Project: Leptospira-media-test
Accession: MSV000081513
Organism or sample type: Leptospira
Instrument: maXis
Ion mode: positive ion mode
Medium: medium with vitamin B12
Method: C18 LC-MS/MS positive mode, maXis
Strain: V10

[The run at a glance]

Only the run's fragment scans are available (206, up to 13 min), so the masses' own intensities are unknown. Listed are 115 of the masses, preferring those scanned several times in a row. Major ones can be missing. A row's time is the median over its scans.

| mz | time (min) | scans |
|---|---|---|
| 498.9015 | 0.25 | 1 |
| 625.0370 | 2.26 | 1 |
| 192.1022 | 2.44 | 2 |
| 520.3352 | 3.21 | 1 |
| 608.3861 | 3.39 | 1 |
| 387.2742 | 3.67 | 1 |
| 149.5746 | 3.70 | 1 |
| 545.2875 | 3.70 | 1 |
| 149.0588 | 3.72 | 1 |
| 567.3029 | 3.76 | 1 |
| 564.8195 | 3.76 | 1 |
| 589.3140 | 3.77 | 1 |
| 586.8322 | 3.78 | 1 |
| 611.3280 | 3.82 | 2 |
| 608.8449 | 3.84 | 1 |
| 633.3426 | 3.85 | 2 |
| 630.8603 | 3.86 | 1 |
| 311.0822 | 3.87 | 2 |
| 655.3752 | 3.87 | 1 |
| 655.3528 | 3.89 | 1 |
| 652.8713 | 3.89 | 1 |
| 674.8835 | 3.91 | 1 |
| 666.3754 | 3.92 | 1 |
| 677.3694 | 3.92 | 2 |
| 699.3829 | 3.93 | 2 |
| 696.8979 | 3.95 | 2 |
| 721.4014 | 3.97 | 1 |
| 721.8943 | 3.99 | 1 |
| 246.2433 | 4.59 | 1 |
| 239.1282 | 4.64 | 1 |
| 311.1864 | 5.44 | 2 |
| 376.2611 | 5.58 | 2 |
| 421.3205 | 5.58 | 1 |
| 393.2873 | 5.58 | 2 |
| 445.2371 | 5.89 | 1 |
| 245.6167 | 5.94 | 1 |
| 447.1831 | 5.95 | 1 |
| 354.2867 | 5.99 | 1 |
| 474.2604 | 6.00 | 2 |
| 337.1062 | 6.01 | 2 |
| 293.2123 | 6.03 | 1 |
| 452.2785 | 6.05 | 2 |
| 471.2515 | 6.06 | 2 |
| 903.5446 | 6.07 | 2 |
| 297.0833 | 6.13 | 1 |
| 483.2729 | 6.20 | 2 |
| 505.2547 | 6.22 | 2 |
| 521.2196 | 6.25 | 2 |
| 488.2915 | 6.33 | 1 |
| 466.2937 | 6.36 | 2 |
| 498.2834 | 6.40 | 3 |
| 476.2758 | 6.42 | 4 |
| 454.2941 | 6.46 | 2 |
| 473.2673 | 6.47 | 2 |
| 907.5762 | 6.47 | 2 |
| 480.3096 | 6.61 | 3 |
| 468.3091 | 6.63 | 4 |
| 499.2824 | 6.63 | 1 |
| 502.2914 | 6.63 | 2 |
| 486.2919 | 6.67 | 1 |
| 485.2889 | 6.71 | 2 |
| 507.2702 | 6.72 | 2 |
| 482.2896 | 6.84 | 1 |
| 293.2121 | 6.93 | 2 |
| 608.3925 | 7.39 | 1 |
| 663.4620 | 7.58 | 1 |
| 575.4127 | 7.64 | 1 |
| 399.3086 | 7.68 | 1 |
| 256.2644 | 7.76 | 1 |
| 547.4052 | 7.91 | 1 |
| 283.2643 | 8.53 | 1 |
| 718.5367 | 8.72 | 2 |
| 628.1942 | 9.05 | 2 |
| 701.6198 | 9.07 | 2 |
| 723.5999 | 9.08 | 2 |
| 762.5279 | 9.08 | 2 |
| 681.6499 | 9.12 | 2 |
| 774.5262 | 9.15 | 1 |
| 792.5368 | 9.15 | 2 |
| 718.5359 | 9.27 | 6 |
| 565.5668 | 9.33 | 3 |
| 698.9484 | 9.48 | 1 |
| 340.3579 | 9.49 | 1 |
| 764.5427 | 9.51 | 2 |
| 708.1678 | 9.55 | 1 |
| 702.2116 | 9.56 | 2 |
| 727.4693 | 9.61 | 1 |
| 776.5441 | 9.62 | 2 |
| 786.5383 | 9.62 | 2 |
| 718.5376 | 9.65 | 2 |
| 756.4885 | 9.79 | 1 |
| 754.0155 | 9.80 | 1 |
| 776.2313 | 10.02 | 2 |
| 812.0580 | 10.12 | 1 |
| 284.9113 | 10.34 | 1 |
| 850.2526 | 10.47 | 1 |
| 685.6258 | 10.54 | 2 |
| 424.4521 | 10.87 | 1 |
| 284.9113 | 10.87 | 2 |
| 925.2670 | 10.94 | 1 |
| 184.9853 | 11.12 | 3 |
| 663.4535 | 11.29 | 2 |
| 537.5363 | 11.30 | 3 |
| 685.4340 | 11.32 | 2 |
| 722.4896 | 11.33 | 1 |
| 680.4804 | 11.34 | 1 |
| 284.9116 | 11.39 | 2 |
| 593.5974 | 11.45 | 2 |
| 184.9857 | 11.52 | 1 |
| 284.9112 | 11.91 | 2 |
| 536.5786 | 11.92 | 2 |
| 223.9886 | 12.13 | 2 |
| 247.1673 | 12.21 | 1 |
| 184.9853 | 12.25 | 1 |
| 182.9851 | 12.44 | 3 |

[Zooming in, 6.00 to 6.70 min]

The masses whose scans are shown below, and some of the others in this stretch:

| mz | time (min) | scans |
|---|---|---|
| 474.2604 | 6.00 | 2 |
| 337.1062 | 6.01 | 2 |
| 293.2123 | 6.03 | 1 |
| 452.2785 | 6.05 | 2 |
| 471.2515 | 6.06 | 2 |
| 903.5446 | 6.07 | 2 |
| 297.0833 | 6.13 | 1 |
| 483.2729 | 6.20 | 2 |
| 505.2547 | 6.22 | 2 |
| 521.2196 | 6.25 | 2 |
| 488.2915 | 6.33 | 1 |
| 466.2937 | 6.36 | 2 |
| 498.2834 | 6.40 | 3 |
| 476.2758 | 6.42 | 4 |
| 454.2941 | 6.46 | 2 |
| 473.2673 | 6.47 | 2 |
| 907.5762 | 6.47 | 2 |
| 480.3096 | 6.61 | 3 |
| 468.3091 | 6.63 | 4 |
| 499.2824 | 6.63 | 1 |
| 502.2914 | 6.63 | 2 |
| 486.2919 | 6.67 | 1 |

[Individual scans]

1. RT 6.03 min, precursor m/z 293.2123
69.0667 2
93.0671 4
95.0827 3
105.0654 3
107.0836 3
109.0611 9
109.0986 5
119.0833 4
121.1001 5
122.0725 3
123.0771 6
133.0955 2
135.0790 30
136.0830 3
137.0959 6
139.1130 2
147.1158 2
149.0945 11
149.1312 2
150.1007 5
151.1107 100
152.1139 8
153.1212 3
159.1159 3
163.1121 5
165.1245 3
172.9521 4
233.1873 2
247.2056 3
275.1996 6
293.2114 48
Tentative formulas, best first: C18H29O3+, score 0.91. Assuming C18H29O3+: peaks explained: 275.1996 C18H27O2+, 163.1121 C11H15O+, 151.1107 C10H15O+, 137.0959 C9H13O+, 121.1001 C9H13+.

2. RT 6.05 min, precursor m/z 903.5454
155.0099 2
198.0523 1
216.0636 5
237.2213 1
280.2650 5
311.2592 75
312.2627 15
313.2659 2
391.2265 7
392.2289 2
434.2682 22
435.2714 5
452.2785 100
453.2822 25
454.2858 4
Tentative composition C42H85N2O14P2+. Likely class: Glycerophospholipids.
Peak assignments:
- 280.2650 = C18H34NO+
- 216.0636 = C5H15NO6P+

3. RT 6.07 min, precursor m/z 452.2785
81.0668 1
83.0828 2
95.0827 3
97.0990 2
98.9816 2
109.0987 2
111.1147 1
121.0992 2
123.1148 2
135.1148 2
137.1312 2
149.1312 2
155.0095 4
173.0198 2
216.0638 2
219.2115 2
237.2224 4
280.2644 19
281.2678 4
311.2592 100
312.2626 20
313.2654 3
[M+H]+ of LPE 16:1, C21H42NO7P (rule-based lipid annotation).
Peak assignments:
- 311.2592 = C19H35O3+
- 280.2644 = C18H34NO+
- 155.0095 = C3H8O5P+

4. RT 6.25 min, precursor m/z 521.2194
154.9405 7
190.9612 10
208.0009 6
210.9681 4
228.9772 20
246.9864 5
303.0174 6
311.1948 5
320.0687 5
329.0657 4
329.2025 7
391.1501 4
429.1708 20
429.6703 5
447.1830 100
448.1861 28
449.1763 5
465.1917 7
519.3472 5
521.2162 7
Tentative formulas, best first: C25H38NaO8S+, score 0.09.

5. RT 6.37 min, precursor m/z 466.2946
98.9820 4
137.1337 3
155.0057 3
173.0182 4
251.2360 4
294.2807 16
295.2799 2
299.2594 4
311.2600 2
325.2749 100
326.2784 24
Level 3: LPE 17:1 | C22H44NO7P | [M+H]+.
Peak assignments:
- 325.2749 = C20H37O3+
- 294.2807 = C19H36NO+

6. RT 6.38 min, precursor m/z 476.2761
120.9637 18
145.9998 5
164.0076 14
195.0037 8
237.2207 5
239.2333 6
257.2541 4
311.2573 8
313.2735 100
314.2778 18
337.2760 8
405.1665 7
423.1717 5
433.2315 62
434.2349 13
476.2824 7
Level 3: C21H44NO7P | [M+Na]+ | LPE 16:0 or isomer. Belongs to lysophosphatidylethanolamine.
Peak assignments:
- 433.2315 = C19H39NaO7P+ (C2H5N lost)
- 313.2735 = C19H37O3+
- 195.0037 = C3H9NaO6P+
- 164.0076 = C2H8NNaO4P+
- 145.9998 = C4H5NO3P+

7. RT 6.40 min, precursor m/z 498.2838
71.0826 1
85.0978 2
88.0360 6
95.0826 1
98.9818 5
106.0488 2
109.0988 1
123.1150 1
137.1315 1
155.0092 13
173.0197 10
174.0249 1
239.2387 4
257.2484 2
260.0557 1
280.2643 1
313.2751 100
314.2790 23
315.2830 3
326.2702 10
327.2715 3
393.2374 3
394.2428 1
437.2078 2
Composition C22H45NO9P+; not identified further. Likely class: Glycerophospholipids. This scan alone may not settle the call.
Peak assignments:
- 326.2702 = C19H36NO3+
- 313.2751 = C19H37O3+

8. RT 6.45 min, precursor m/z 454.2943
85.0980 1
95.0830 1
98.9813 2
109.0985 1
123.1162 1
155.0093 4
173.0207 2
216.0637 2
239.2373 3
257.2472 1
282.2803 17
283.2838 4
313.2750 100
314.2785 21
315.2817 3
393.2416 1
Comes out with scan 6, and the two masses fit one molecule, C21H44NO7P, as [M+Na]+ there and [M+H]+ here. Level 3: LPE 16:0 | C21H44NO7P | [M+H]+.
Peak assignments:
- 313.2750 = C19H37O3+
- 282.2803 = C18H36NO+

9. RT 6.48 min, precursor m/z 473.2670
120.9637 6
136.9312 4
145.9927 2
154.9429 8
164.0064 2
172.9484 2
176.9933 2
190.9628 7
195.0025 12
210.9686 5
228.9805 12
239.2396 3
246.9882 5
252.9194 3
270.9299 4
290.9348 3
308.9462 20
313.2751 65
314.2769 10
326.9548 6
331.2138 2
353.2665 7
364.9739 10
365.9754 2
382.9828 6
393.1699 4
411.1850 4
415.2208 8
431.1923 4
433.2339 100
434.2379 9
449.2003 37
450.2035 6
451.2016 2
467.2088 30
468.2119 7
Tentative composition C22H43NaO7P+. This ion alone may not settle the call.

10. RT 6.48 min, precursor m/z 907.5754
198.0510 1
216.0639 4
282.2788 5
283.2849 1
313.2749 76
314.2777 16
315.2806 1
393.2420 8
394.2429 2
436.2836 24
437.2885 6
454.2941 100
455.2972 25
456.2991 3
Elutes with scan 8, and the two masses fit one molecule, C21H44NO7P, as [M+H]+ there and [2M+H]+ here. So this ion is probably C42H89N2O14P2+.
Peak assignments:
- 282.2788 = C18H36NO+
- 216.0639 = C5H15NO6P+

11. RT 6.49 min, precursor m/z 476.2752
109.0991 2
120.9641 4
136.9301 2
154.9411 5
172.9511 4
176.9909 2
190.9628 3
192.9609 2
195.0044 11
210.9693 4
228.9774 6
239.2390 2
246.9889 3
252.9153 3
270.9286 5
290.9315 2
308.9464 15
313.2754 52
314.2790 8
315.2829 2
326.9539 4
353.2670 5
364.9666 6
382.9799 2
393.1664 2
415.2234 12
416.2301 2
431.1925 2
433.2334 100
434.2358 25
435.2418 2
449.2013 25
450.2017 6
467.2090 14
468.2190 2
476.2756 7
Comes out with scan 8, and together they fit one molecule, C21H44NO7P, as [M+H]+ there and [M+Na]+ here. Tentatively the lipid LPE 16:0 (C21H44NO7P, [M+Na]+).
Peak assignments:
- 476.2756 = C21H44NNaO7P+ (precursor)
- 433.2334 = C19H39NaO7P+ (C2H5N lost)
- 415.2234 = C19H37NaO6P+ (C2H7NO lost)
- 353.2670 = C19H38NaO4+
- 313.2754 = C19H37O3+

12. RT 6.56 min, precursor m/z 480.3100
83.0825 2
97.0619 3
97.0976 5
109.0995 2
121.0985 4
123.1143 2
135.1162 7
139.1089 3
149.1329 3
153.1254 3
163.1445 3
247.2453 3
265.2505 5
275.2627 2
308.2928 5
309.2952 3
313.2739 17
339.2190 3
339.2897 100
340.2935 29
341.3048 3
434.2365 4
Level 3: LPE 18:1 | C23H46NO7P | [M+H]+.
Peak assignments:
- 339.2897 = C21H39O3+
- 313.2739 = C19H37O3+
- 308.2928 = C20H38NO+
- 135.1162 = C10H15+

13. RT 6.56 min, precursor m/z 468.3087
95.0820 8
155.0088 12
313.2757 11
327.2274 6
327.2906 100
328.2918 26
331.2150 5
Level 3: LPE 17:0 | C22H46NO7P | [M+H]+. The spectrum gives chain length, not branching or attachment site.
Peak assignments:
- 327.2906 = C20H39O3+
- 327.2274 = C15H36O5P+

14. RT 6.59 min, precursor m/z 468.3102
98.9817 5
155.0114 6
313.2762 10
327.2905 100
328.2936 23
Lipid: LPE 17:0 (C22H46NO7P, [M+H]+). The spectrum gives chain length, not branching or attachment site.
Peak assignments:
- 327.2905 = C20H39O3+

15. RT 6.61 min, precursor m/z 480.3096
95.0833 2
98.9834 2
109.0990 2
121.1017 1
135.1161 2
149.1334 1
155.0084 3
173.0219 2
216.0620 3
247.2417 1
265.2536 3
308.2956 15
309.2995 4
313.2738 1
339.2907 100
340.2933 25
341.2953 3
Lipid: LPE 18:1 (C23H46NO7P, [M+H]+). Double-bond position and branching are not determined.
Peak assignments:
- 339.2907 = C21H39O3+
- 308.2956 = C20H38NO+

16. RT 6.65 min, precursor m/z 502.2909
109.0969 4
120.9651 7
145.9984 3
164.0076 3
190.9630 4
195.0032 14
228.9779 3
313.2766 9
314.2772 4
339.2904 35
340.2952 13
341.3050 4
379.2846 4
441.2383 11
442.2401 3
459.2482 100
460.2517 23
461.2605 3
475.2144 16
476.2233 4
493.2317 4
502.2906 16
Comes out with scan 12, and together they fit one molecule, C23H46NO7P, as [M+H]+ there and [M+Na]+ here. Tentative: LPE 18:1 (C23H46NO7P, [M+Na]+). Compound class: lysophosphatidylethanolamine.
Peak assignments:
- 502.2906 = C23H46NNaO7P+ (precursor)
- 459.2482 = C21H41NaO7P+ (C2H5N lost)
- 441.2383 = C21H39NaO6P+ (C2H7NO lost)
- 339.2904 = C21H39O3+
- 195.0032 = C3H9NaO6P+
- 164.0076 = C2H8NNaO4P+
- 145.9984 = C2H6NNaO3P+

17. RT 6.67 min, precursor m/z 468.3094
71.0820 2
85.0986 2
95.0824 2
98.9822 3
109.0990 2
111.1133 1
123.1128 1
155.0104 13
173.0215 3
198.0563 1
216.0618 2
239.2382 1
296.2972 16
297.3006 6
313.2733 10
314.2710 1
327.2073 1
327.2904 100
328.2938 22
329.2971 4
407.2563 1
LPE 17:0, C22H46NO7P, [M+H]+; lysophosphatidylethanolamine by its class-specific fragments.
Peak assignments:
- 327.2904 = C20H39O3+
- 313.2733 = C19H37O3+
- 155.0104 = C3H8O5P+

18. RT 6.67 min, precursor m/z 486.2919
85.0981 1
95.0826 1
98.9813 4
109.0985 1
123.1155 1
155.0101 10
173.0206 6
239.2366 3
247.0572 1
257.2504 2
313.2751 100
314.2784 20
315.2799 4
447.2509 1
Likely the lipid LPG 16:0 (C22H45O9P, [M+H]+). What was isolated is the M+1 isotope of that ion.

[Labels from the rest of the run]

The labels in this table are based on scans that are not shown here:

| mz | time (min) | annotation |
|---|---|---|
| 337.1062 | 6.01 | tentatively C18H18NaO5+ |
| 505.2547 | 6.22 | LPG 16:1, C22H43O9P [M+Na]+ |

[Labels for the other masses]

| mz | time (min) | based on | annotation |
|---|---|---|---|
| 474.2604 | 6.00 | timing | probably [M+Na]+ of the molecule that gives 452.2785 (LPE 16:1) |
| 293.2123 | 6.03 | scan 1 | unlabelled |
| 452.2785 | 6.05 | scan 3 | LPE 16:1, C21H42NO7P [M+H]+ |
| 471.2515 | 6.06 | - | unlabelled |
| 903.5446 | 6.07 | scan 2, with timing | probably [2M+H]+ of the molecule that gives 452.2785 (LPE 16:1) |
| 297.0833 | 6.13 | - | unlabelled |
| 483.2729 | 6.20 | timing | probably [M+H]+ of the molecule that gives 505.2547 (LPG 16:1) |
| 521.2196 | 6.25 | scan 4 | unlabelled |
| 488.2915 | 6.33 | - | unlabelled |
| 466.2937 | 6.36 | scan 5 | LPE 17:1, C22H44NO7P [M+H]+ |
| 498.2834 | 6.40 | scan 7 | probably C22H45NO9P+ |
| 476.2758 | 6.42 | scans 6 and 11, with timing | probably [M+Na]+ of the molecule that gives 454.2941 (LPE 16:0) |
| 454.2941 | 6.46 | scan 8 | LPE 16:0, C21H44NO7P [M+H]+ |
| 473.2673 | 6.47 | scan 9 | tentatively C22H43NaO7P+ |
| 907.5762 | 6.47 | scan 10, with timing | probably [2M+H]+ of the molecule that gives 454.2941 (LPE 16:0) |
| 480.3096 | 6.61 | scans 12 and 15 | LPE 18:1, C23H46NO7P [M+H]+ |
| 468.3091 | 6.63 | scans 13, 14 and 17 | LPE 17:0, C22H46NO7P [M+H]+ |
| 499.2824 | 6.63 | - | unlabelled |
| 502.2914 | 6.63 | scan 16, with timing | probably [M+Na]+ of the molecule that gives 480.3096 (LPE 18:1) |
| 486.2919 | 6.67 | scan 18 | perhaps an isotope peak of C22H46O9P+ |

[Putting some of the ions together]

- At 6.05 min, 3 masses probably come from one molecule, LPE 16:1 (C21H42NO7P): 452.2785 [M+H]+, 474.2604 [M+Na]+ and 903.5446 [2M+H]+.
- At 6.22 min, 2 masses probably come from one molecule, LPG 16:1 (C22H43O9P): 505.2547 [M+Na]+ and 483.2729 [M+H]+.
- At 6.46 min, 3 masses probably come from one molecule, LPE 16:0 (C21H44NO7P): 454.2941 [M+H]+, 476.2758 [M+Na]+ and 907.5762 [2M+H]+.
- At 6.61 min, 2 masses probably come from one molecule, LPE 18:1 (C23H46NO7P): 480.3096 [M+H]+ and 502.2914 [M+Na]+.